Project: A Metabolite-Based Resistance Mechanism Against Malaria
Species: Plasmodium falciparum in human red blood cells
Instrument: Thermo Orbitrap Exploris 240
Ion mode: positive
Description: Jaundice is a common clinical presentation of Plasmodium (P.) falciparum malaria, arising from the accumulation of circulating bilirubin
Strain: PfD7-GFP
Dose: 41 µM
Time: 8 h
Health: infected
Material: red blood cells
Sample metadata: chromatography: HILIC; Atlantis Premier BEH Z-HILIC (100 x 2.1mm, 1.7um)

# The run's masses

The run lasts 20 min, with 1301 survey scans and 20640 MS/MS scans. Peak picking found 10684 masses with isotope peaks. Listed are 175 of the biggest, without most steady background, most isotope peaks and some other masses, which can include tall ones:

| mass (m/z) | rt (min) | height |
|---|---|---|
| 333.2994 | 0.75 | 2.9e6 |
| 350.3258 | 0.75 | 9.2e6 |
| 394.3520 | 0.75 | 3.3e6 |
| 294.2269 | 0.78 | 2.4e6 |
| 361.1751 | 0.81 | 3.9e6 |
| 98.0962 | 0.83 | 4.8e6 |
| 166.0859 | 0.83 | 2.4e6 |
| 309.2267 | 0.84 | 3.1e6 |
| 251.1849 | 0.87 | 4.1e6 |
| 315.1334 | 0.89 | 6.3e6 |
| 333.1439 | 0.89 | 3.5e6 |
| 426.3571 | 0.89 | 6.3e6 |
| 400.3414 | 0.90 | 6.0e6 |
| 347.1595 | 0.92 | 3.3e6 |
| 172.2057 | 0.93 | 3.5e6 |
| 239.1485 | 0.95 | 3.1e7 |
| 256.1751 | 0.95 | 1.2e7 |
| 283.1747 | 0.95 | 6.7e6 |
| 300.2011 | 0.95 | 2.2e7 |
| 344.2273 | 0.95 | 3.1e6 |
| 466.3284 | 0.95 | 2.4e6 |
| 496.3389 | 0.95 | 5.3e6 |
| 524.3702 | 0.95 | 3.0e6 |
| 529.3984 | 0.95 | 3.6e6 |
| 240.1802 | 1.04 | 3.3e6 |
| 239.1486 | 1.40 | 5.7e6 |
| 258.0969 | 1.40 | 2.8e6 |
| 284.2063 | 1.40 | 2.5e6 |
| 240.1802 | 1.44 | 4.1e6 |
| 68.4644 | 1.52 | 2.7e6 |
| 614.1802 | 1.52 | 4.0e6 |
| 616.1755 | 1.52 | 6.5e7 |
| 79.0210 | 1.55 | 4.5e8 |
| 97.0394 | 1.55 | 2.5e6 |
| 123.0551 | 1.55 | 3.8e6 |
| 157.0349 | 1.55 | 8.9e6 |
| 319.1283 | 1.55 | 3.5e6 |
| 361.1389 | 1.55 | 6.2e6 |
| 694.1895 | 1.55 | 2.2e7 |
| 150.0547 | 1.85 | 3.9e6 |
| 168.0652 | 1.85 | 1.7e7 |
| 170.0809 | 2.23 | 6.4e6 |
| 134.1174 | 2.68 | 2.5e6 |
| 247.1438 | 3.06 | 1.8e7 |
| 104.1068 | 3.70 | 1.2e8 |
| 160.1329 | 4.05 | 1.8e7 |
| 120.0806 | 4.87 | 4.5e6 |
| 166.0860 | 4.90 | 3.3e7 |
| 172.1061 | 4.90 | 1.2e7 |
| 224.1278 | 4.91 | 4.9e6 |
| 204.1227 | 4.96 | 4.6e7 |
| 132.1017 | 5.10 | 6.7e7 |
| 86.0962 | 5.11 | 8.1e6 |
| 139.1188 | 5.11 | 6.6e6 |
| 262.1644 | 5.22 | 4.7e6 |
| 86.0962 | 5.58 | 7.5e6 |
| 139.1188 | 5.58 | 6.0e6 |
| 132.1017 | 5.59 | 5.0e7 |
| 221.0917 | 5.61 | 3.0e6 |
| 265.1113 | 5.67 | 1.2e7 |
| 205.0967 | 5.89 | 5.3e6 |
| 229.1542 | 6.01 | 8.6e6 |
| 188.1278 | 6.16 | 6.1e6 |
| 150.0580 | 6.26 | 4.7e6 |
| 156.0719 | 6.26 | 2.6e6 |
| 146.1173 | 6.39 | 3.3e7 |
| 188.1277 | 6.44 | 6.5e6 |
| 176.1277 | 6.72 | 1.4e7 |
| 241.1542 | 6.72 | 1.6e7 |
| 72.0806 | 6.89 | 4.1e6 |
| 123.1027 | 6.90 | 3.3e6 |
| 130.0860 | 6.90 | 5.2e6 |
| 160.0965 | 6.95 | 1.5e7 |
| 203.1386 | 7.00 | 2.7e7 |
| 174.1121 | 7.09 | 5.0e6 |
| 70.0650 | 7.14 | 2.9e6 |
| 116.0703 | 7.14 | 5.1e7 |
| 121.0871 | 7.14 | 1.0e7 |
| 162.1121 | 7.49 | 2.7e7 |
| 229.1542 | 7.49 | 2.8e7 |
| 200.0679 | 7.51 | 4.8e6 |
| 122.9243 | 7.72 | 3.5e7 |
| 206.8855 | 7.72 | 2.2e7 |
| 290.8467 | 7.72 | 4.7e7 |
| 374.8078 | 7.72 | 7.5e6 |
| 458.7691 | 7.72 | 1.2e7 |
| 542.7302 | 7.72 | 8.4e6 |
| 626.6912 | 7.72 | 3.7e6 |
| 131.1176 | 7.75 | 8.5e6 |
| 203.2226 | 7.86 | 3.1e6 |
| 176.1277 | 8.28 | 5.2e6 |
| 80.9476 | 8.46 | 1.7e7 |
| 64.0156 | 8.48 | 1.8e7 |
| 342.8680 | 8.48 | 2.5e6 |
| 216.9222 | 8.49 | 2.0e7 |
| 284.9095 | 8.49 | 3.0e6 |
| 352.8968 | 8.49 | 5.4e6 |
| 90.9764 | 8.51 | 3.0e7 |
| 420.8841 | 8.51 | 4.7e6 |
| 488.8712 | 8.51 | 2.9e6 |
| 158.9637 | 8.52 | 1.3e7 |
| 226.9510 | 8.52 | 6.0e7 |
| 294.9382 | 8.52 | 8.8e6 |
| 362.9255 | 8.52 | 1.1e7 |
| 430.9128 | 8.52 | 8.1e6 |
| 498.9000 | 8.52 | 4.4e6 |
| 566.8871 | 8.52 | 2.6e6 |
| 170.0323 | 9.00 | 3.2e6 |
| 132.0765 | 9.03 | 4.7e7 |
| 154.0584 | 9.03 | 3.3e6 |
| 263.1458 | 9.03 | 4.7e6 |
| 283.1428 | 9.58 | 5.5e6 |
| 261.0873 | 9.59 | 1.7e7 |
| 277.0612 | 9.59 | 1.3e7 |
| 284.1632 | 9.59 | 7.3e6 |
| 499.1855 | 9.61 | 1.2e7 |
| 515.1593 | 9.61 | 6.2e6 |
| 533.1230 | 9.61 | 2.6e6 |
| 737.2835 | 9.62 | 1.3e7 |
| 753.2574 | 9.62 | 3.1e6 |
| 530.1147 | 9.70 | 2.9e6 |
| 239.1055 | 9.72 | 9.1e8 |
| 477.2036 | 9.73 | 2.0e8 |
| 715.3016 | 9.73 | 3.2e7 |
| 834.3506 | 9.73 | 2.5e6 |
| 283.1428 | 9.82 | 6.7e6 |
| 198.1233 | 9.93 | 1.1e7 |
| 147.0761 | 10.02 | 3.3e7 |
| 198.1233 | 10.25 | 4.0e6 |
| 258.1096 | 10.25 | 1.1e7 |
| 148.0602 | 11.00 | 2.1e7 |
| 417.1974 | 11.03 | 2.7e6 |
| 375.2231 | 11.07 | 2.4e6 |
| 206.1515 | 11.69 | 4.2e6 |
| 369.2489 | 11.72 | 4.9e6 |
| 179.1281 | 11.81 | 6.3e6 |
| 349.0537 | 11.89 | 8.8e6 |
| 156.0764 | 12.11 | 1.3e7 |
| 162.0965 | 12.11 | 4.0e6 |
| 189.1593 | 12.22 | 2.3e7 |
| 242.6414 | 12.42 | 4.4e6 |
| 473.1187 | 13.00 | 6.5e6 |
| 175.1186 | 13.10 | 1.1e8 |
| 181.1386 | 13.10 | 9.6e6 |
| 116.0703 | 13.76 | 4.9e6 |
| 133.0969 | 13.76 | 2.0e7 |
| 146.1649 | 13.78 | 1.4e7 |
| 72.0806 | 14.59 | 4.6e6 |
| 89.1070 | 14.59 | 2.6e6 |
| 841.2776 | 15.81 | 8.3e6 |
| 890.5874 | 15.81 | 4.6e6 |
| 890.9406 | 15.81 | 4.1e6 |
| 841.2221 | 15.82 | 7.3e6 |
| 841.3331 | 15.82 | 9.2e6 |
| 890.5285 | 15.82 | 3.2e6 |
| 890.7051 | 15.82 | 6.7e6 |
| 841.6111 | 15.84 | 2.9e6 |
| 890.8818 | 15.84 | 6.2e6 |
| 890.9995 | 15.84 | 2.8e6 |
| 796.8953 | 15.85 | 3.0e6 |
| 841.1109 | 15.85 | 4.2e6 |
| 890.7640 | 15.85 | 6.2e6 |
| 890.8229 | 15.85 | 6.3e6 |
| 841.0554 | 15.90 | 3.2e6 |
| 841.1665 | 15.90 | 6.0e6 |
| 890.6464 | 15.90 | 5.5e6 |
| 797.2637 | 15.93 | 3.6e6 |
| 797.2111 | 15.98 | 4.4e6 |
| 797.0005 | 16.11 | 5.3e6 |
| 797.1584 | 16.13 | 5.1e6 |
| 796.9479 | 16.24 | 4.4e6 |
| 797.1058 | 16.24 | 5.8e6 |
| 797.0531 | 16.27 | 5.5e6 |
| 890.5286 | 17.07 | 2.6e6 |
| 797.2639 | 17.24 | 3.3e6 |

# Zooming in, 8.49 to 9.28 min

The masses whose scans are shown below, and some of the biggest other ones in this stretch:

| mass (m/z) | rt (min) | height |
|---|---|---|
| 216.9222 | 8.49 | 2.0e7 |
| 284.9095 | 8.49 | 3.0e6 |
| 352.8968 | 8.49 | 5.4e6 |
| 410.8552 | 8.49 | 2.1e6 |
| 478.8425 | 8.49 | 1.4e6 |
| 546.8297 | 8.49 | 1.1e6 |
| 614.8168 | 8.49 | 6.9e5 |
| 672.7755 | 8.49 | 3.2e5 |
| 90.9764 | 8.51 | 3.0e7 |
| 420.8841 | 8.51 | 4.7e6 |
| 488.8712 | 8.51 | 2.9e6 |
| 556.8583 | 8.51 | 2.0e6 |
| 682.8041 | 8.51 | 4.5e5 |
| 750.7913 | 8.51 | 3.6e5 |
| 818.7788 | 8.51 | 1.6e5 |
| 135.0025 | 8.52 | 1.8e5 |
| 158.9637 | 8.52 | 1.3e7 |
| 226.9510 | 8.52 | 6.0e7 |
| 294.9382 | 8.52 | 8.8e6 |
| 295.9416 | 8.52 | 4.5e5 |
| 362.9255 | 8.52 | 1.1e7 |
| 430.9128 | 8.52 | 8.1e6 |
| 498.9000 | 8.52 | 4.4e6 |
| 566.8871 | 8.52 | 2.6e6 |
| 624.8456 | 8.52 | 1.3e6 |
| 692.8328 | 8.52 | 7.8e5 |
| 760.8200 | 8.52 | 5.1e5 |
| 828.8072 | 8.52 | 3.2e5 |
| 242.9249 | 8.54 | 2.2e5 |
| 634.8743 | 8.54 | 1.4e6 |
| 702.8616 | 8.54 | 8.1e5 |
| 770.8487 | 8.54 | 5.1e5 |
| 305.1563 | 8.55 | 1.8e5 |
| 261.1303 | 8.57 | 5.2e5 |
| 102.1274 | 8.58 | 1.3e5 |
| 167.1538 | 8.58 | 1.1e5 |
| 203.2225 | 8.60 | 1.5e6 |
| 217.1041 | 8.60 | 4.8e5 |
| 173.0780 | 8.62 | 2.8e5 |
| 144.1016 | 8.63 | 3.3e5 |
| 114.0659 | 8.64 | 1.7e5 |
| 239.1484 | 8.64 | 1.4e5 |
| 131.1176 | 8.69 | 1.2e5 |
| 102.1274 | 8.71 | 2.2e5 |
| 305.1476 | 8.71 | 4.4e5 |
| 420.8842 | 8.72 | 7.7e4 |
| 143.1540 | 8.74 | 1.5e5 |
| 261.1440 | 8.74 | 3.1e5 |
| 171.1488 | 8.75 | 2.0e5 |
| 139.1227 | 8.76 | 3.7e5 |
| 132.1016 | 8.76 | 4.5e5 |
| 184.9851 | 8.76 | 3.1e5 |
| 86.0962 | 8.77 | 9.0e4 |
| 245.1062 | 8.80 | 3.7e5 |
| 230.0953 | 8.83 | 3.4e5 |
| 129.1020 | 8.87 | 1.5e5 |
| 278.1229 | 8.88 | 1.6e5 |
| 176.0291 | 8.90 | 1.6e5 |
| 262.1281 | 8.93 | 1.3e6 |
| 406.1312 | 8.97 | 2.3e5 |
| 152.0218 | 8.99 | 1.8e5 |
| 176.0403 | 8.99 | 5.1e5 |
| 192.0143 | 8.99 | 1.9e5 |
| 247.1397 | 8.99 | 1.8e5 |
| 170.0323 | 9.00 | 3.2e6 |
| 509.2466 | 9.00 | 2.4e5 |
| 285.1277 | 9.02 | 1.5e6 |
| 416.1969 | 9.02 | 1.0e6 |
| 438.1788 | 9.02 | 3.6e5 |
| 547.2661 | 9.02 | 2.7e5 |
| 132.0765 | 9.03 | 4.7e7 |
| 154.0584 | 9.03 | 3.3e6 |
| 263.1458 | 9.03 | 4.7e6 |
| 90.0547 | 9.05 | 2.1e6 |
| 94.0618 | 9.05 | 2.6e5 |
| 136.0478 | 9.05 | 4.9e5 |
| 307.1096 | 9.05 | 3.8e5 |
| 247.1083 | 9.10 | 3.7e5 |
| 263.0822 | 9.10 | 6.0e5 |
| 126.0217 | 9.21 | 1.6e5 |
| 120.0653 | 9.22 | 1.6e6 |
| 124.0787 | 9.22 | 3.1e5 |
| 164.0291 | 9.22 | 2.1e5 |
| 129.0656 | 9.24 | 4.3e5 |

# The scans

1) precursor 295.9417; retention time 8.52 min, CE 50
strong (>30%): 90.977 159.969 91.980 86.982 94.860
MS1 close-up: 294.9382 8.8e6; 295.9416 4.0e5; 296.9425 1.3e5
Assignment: Likely inorganic or metal-containing ion. Confidence 0.65.

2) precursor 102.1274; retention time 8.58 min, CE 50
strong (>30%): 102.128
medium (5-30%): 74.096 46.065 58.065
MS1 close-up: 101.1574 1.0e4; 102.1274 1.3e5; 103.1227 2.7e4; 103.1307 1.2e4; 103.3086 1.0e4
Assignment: Likely Triethylamine, CCN(CC)CC (C6H15N, [M+H]+). Confidence 0.71. Likely class: Organonitrogen compounds.
Peak assignments: 46.065 C2H8N+ (C4H8 lost); 58.065 C3H8N+ (C3H8 lost); 74.096 C4H12N+ (C2H4 lost); 102.128 precursor
Structure candidates for C6H15N [M+H]+, most likely first: 71% Triethylamine, CCN(CC)CC; 29% other

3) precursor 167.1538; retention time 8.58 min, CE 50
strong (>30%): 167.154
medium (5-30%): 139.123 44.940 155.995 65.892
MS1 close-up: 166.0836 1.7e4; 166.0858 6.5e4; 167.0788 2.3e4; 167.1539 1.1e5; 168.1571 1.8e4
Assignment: Best ion formula, uncertain: C10H19N2+.

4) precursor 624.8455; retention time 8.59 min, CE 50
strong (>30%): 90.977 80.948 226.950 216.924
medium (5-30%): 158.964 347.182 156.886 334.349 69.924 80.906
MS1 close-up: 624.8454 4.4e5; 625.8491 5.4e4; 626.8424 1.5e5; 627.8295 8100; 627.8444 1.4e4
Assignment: Likely inorganic or metal-containing ion. Confidence 0.80.

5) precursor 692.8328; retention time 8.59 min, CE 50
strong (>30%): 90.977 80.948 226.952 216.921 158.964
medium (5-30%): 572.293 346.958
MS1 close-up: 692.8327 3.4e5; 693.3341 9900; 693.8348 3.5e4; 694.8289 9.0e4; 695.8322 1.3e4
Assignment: Likely inorganic or metal-containing ion. Confidence 0.80.

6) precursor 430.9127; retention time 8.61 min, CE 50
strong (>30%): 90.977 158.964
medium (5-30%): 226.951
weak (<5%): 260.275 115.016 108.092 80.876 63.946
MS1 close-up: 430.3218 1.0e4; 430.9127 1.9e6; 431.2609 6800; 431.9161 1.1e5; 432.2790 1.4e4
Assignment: Likely salt cluster ion. Confidence 0.84.

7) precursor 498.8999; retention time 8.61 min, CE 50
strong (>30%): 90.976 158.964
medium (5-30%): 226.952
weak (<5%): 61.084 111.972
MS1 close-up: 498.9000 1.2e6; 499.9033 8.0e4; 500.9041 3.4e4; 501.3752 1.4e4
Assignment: Likely salt cluster ion. Confidence 0.96.

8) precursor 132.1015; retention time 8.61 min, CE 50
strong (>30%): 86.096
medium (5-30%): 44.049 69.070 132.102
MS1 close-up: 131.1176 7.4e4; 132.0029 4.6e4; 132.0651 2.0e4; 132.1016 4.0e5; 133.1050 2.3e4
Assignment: Likely Leucine, CC(C)CC(N)C(=O)O or a close isomer (C6H13NO2, [M+H]+). Confidence 0.82. Likely class: Carboxylic acids and derivatives.
Peak assignments: 44.049 C2H6N+ (C4H8O2 lost); 69.070 C5H9+ (CH5NO2 lost); 86.096 C5H12N+ (CH2O2 lost); 132.102 precursor

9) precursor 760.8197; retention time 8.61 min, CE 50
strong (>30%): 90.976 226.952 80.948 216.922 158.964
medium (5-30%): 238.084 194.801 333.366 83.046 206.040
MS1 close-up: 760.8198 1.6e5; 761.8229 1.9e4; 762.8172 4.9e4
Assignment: Reads as salt cluster ion (C10H10O20ClNa12+). Confidence 0.89.

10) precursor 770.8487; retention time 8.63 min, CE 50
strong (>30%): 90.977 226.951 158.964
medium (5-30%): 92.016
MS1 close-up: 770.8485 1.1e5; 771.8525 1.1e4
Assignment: Likely salt cluster ion. Confidence 0.90.

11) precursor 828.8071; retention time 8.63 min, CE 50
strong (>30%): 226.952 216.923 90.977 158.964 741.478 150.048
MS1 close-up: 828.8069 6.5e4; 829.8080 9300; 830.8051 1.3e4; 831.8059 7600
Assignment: Reads as salt cluster ion (C11H11O22ClNa13+). Confidence 0.81.

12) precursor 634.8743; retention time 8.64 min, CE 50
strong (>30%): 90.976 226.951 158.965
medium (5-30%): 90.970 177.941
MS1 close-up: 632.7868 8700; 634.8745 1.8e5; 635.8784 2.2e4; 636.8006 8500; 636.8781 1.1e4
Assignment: Likely salt cluster ion. Confidence 0.80.

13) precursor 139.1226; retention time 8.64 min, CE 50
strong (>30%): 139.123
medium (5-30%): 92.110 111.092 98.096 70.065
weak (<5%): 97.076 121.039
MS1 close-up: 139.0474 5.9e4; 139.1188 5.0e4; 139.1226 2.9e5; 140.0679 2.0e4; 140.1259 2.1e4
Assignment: Ion formula C8H15N2+; adduct and structure open. Confidence 0.99.
Peak assignments: 70.065 C4H8N+ (C4H7N lost); 97.076 C5H9N2+ (C3H6 lost); 98.096 C6H12N+ (C2H3N lost); 111.092 C6H11N2+ (C2H4 lost); 139.123 precursor

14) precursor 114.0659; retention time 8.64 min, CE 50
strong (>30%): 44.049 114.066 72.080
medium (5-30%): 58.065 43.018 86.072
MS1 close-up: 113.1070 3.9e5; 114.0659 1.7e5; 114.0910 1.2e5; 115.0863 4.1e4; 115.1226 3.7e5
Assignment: Likely Creatinine, CN1CC(=O)NC1=N (C4H7N3O, [M+H]+). Confidence 0.87. Likely class: Carboxylic acids and derivatives.
Peak assignments: 43.018 C2H3O+ (C2H5N3 lost); 44.049 C2H6N+ (C2H2N2O lost); 58.065 C3H8N+ (CN2O lost); 86.072 C3H8N3+ (CO lost); 114.066 precursor
Structure candidates for C4H7N3O [M+H]+, most likely first: 87% Creatinine, CN1CC(=O)NC1=N; 13% other

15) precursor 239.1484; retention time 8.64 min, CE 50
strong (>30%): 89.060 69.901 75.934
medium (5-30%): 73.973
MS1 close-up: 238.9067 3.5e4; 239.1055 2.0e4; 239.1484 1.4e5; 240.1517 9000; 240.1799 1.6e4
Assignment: Likely formula C10H22O6 ([M+H]+, ion C10H23O6+). Confidence 0.72.
Peak assignments: 89.060 C4H9O2+
Structure candidates for C10H22O6 [M+H]+, most likely first: 46% pentaethylene glycol, OCCOCCOCCOCCOCCO; 54% other

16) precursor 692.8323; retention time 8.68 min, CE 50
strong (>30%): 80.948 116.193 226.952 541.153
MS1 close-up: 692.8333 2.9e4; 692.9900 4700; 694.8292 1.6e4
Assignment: Likely inorganic or metal-containing ion. A better scan would help confirm this. Confidence 0.78.

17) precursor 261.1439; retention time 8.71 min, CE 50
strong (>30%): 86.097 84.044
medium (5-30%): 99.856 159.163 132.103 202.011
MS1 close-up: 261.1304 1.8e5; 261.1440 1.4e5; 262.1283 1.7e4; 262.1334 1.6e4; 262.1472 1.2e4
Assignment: Likely formula C11H20N2O5 ([M+H]+, ion C11H21N2O5+). Confidence 0.97. Likely class: Carboxylic acids and derivatives.
Peak assignments: 84.044 C4H6NO+; 86.097 C5H12N+; 132.103 C6H14NO2+
Structure candidates for C11H20N2O5 [M+H]+, most likely first: 19% gamma-Glutamylleucine, CC(C)CC(NC(=O)CCC(N)C(=O)O)C(=O)O; 11% gamma-Glu-Ile, CCC(C)C(NC(=O)CCC(N)C(=O)O)C(=O)O; 9% Glu-Leu, CC(C)CC(NC(=O)C(N)CCC(=O)O)C(=O)O; 61% other

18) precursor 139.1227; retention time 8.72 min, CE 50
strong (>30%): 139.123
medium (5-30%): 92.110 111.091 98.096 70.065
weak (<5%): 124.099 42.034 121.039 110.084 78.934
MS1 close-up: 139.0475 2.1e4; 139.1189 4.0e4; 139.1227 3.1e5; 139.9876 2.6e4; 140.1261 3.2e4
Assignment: Ion formula C8H15N2+; adduct and structure open. Confidence 1.00.
Peak assignments: 42.034 C2H4N+ (C6H11N lost); 70.065 C4H8N+ (C4H7N lost); 98.096 C6H12N+ (C2H3N lost); 111.091 C6H11N2+ (C2H4 lost); 139.123 precursor

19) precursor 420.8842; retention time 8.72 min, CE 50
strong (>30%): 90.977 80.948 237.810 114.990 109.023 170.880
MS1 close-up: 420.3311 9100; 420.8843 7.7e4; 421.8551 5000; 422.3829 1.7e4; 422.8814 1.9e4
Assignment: Likely inorganic or metal-containing ion. Confidence 0.65.

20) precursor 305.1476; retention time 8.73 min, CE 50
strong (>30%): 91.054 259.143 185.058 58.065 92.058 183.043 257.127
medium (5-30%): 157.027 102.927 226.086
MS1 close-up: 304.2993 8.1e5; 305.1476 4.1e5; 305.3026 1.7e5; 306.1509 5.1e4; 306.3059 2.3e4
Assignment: Losses from the precursor: CH2O2 to 259.143. Low-mass fragments fit 91.054 C7H7+, 58.065 C3H8N+. No confident formula. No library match.

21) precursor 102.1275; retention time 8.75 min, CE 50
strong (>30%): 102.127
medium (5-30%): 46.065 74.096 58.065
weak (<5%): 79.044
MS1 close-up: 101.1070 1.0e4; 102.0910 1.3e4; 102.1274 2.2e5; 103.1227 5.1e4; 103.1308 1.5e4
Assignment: Likely Triethylamine, CCN(CC)CC (C6H15N, [M+H]+). Confidence 0.71. Likely class: Organonitrogen compounds.
Peak assignments: 46.065 C2H8N+ (C4H8 lost); 58.065 C3H8N+ (C3H8 lost); 74.096 C4H12N+ (C2H4 lost); 102.127 precursor
Structure candidates for C6H15N [M+H]+, most likely first: 71% Triethylamine, CCN(CC)CC; 29% other

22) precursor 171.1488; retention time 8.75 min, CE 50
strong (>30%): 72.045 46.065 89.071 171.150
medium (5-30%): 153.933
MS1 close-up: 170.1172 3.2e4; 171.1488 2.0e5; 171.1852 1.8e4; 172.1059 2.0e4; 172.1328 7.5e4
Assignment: Likely formula C9H18N2O ([M+H]+, ion C9H19N2O+). Confidence 0.87. Likely class: Organic carbonic acids and derivatives.
Peak assignments: 46.065 C2H8N+; 72.045 C3H6NO+ (C6H13N lost); 89.071 C3H9N2O+ (C6H10 lost); 171.150 precursor
Structure candidates for C9H18N2O [M+H]+, most likely first: 10% 3-Cyclohexyl-1,1-dimethylurea, CN(C)C(=O)NC1CCCCC1; 5% 1-Cyclohexyl-3-ethylurea, CCNC(=O)NC1CCCCC1; 85% other

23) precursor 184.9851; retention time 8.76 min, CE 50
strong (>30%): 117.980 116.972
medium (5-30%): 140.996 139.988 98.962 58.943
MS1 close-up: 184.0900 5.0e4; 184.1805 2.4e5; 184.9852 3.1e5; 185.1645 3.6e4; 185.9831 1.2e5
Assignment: Likely inorganic or metal-containing ion. Confidence 0.80.

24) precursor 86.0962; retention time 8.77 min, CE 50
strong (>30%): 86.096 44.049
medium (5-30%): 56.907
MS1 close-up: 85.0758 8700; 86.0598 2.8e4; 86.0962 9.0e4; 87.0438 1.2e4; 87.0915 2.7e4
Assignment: Ion formula C5H12N+; adduct and structure open. A better scan would help confirm this. Confidence 0.98.
Peak assignments: 44.049 C2H6N+ (C3H6 lost); 86.096 precursor
Structure candidates for C5H11N [M+H]+, most likely first: 31% Piperidine, C1CCNCC1; 69% other

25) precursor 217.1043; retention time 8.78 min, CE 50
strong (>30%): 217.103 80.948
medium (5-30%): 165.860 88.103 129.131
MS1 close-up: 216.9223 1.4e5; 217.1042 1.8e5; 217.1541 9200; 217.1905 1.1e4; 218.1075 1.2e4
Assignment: Likely inorganic or metal-containing ion. A better scan would help confirm this. Confidence 0.78.

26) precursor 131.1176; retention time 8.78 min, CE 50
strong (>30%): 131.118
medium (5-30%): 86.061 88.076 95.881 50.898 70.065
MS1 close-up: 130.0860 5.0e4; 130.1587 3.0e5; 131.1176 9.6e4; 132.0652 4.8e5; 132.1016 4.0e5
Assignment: Likely formula C6H14N2O ([M+H]+, ion C6H15N2O+). Confidence 0.81.
Peak assignments: 70.065 C4H8N+ (C2H7NO lost); 86.061 C4H8NO+ (C2H7N lost); 88.076 C4H10NO+ (C2H5N lost); 131.118 precursor
Structure candidates for C6H14N2O [M+H]+, most likely first: 13% ethylamino butanimidate, CCCC(=N)ONCC; 5% 1-Piperazineethanol, OCCN1CCNCC1; 4% [1-(3-aminopropyl)aziridin-2-yl]methanol, NCCCN1CC1CO; 78% other

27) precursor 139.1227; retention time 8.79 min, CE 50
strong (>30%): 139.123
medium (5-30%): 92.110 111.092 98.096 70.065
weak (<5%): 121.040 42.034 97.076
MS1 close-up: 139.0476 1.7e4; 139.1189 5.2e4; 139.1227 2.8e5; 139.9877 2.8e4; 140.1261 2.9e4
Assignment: Ion formula C8H15N2+; adduct and structure open. Confidence 0.99.
Peak assignments: 42.034 C2H4N+ (C6H11N lost); 70.065 C4H8N+ (C4H7N lost); 97.076 C5H9N2+ (C3H6 lost); 98.096 C6H12N+ (C2H3N lost); 111.092 C6H11N2+ (C2H4 lost); 139.123 precursor

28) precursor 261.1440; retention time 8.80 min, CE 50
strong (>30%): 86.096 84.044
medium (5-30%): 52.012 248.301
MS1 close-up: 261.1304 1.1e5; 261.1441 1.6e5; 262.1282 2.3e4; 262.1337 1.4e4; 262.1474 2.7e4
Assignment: Likely formula C11H20N2O5 ([M+H]+, ion C11H21N2O5+). Confidence 0.89. Likely class: Carboxylic acids and derivatives.
Peak assignments: 84.044 C4H6NO+; 86.096 C5H12N+
Structure candidates for C11H20N2O5 [M+H]+, most likely first: 26% gamma-Glu-Ile, CCC(C)C(NC(=O)CCC(N)C(=O)O)C(=O)O; 9% gamma-Glutamylleucine, CC(C)CC(NC(=O)CCC(N)C(=O)O)C(=O)O; 6% 2-[[(4S)-4-amino-4-carboxybutanoyl]amino]hexanoic acid, CCCCC(NC(=O)CCC(N)C(=O)O)C(=O)O; 6% Glu-Leu, CC(C)CC(NC(=O)C(N)CCC(=O)O)C(=O)O; 3% Leu-Glu, CC(C)CC(N)C(=O)NC(CCC(=O)O)C(=O)O; 50% other

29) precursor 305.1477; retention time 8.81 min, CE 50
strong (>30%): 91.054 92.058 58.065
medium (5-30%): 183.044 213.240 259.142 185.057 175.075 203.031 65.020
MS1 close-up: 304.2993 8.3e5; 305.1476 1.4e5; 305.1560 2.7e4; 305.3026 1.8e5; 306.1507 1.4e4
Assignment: Low-mass fragments fit 91.054 C7H7+, 58.065 C3H8N+. No confident formula. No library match. The spectrum may be mixed.

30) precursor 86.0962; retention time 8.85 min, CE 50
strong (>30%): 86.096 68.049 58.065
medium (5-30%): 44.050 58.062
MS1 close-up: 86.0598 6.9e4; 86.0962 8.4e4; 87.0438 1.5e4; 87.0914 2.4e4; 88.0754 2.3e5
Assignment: Likely formula C5H11N ([M+H]+, ion C5H12N+).

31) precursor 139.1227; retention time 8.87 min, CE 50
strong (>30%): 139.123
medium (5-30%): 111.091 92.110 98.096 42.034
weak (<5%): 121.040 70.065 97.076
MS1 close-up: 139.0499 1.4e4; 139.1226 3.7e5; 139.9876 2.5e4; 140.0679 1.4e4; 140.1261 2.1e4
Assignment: Ion formula C8H15N2+; adduct and structure open. Confidence 1.00.
Peak assignments: 42.034 C2H4N+ (C6H11N lost); 70.065 C4H8N+ (C4H7N lost); 97.076 C5H9N2+ (C3H6 lost); 98.096 C6H12N+ (C2H3N lost); 111.091 C6H11N2+ (C2H4 lost); 139.123 precursor

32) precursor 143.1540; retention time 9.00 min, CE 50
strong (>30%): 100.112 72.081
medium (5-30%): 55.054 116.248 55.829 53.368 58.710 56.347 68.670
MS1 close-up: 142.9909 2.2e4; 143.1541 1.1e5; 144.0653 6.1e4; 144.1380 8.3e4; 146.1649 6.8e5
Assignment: Ion formula C8H19N2+; adduct and structure open. Confidence 1.00.
Peak assignments: 55.054 C4H7+ (C4H12N2 lost); 72.081 C4H10N+ (C4H9N lost); 100.112 C6H14N+ (C2H5N lost)

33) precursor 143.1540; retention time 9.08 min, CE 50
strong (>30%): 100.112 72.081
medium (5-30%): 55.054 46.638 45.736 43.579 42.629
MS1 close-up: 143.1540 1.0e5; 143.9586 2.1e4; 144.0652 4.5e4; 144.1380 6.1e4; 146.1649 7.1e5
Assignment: Ion formula C8H19N2+; adduct and structure open. Confidence 1.00.
Peak assignments: 55.054 C4H7+ (C4H12N2 lost); 72.081 C4H10N+ (C4H9N lost); 100.112 C6H14N+ (C2H5N lost)

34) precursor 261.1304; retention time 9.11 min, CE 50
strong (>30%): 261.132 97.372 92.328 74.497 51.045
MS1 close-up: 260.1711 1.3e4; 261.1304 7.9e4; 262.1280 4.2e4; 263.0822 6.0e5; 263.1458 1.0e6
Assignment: Ion formula C10H22NaO6+; adduct and structure open. Another ion of the same compound would help confirm this.

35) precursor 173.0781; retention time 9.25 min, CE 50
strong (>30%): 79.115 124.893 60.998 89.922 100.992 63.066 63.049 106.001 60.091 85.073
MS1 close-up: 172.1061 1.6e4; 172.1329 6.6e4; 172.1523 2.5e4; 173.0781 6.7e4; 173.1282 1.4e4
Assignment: Ion formula C6H14NaO4+; adduct and structure open. Another ion of the same compound would help confirm this. Much of the strong signal is not assigned to this ion.

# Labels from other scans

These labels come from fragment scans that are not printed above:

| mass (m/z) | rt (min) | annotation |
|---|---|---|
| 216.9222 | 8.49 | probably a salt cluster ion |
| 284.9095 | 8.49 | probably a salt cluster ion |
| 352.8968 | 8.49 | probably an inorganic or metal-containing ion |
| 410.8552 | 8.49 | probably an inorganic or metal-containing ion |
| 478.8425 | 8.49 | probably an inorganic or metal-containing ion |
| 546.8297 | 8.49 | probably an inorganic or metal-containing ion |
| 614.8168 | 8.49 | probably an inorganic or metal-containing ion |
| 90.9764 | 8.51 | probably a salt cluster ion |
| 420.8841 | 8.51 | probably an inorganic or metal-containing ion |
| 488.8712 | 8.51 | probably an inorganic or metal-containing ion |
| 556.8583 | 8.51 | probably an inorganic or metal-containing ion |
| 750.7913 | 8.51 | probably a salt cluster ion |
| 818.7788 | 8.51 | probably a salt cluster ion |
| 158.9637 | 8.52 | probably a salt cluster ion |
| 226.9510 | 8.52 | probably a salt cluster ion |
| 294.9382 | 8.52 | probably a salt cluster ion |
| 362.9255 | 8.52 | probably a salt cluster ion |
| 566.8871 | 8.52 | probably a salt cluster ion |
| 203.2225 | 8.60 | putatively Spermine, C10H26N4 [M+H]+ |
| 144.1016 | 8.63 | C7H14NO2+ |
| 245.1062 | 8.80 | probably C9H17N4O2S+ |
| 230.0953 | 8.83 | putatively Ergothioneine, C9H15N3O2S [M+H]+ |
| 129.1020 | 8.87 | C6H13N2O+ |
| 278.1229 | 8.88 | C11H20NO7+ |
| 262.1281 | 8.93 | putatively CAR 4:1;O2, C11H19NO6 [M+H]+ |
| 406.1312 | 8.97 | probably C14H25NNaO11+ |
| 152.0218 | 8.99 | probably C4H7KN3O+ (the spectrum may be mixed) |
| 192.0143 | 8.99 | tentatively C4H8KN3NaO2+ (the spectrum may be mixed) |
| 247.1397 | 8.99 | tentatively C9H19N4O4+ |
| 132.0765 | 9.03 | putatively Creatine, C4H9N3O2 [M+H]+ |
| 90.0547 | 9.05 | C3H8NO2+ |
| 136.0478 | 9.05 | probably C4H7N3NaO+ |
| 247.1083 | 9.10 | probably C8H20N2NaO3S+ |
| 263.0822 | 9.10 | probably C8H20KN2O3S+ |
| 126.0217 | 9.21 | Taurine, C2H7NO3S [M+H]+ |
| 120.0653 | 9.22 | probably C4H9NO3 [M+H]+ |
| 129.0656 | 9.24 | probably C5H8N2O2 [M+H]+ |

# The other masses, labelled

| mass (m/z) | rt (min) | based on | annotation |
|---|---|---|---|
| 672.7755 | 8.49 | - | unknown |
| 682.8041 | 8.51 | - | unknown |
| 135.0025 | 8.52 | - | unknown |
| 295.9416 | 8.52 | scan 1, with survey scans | probably an isotope peak of 294.9382 |
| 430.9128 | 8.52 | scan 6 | probably a salt cluster ion |
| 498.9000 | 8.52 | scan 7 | probably a salt cluster ion |
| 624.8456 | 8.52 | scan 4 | probably an inorganic or metal-containing ion |
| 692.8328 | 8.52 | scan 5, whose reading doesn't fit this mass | unknown |
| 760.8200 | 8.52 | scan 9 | probably a salt cluster ion |
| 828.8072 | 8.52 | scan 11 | probably a salt cluster ion |
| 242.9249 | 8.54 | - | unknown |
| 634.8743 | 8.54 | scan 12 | probably a salt cluster ion |
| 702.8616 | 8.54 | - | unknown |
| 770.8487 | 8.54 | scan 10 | probably a salt cluster ion |
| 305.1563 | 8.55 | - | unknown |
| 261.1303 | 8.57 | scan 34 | probably C10H22NaO6+ |
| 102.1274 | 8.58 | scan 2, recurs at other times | likely Triethylamine, C6H15N [M+H]+, usually a lab contaminant (perhaps background, or a peak's tail) |
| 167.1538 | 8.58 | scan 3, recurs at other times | tentatively C10H19N2+ (perhaps background, or a peak's tail) |
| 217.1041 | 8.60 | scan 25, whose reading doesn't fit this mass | unknown |
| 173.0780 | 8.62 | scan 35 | probably C6H14NaO4+ (the spectrum may be mixed) |
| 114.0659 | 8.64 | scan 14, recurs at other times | likely Creatinine, C4H7N3O [M+H]+ (perhaps background, or a peak's tail) |
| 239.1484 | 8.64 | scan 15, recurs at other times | probably C10H22O6 [M+H]+ (perhaps background, or a peak's tail) |
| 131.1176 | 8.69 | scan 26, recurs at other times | probably C6H14N2O [M+H]+ (perhaps background, or a peak's tail) |
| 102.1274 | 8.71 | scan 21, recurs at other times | likely Triethylamine, C6H15N [M+H]+, usually a lab contaminant (perhaps background, or a peak's tail) |
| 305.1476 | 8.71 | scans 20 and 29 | unknown |
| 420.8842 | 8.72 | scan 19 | probably an inorganic or metal-containing ion |
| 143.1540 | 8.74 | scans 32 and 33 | C8H19N2+ |
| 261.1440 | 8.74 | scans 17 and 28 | probably C11H20N2O5 [M+H]+ |
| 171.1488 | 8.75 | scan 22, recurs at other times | probably C9H18N2O [M+H]+ (perhaps background, or a peak's tail) |
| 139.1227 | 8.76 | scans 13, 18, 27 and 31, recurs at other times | C8H15N2+ (perhaps background, or a peak's tail) |
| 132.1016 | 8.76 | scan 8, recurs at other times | likely Leucine or an isomer, C6H13NO2 [M+H]+ (perhaps background, or a peak's tail) |
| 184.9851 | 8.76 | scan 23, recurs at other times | probably an inorganic or metal-containing ion (perhaps background, or a peak's tail) |
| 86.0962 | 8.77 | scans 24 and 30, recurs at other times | probably C5H11N [M+H]+ (perhaps background, or a peak's tail) |
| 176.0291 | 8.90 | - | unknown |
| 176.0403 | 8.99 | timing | probably [M+2Na-H]+ of the molecule that gives 132.0765 (putatively Creatine) |
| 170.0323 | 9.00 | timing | probably [M+K]+ of the molecule that gives 132.0765 (putatively Creatine) |
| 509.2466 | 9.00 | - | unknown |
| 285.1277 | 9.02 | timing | probably [2M+Na]+ of the molecule that gives 132.0765 (putatively Creatine) |
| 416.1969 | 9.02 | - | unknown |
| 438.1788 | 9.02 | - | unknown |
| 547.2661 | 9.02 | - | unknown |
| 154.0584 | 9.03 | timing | probably [M+Na]+ of the molecule that gives 132.0765 (putatively Creatine) |
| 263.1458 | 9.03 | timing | probably [2M+H]+ of the molecule that gives 132.0765 (putatively Creatine) |
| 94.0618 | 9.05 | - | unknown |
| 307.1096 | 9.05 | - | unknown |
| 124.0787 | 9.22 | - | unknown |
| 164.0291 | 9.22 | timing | probably [M+2Na-H]+ of the molecule that gives 120.0653 (C4H9NO3) |

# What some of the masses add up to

- At 9.03 min, 6 masses probably come from one molecule, putatively Creatine (C4H9N3O2): 132.0765 [M+H]+, 154.0584 [M+Na]+, 170.0323 [M+K]+, 176.0403 [M+2Na-H]+, 263.1458 [2M+H]+ and 285.1277 [2M+Na]+.
- At 9.22 min, 2 masses probably come from one molecule, C4H9NO3: 120.0653 [M+H]+ and 164.0291 [M+2Na-H]+.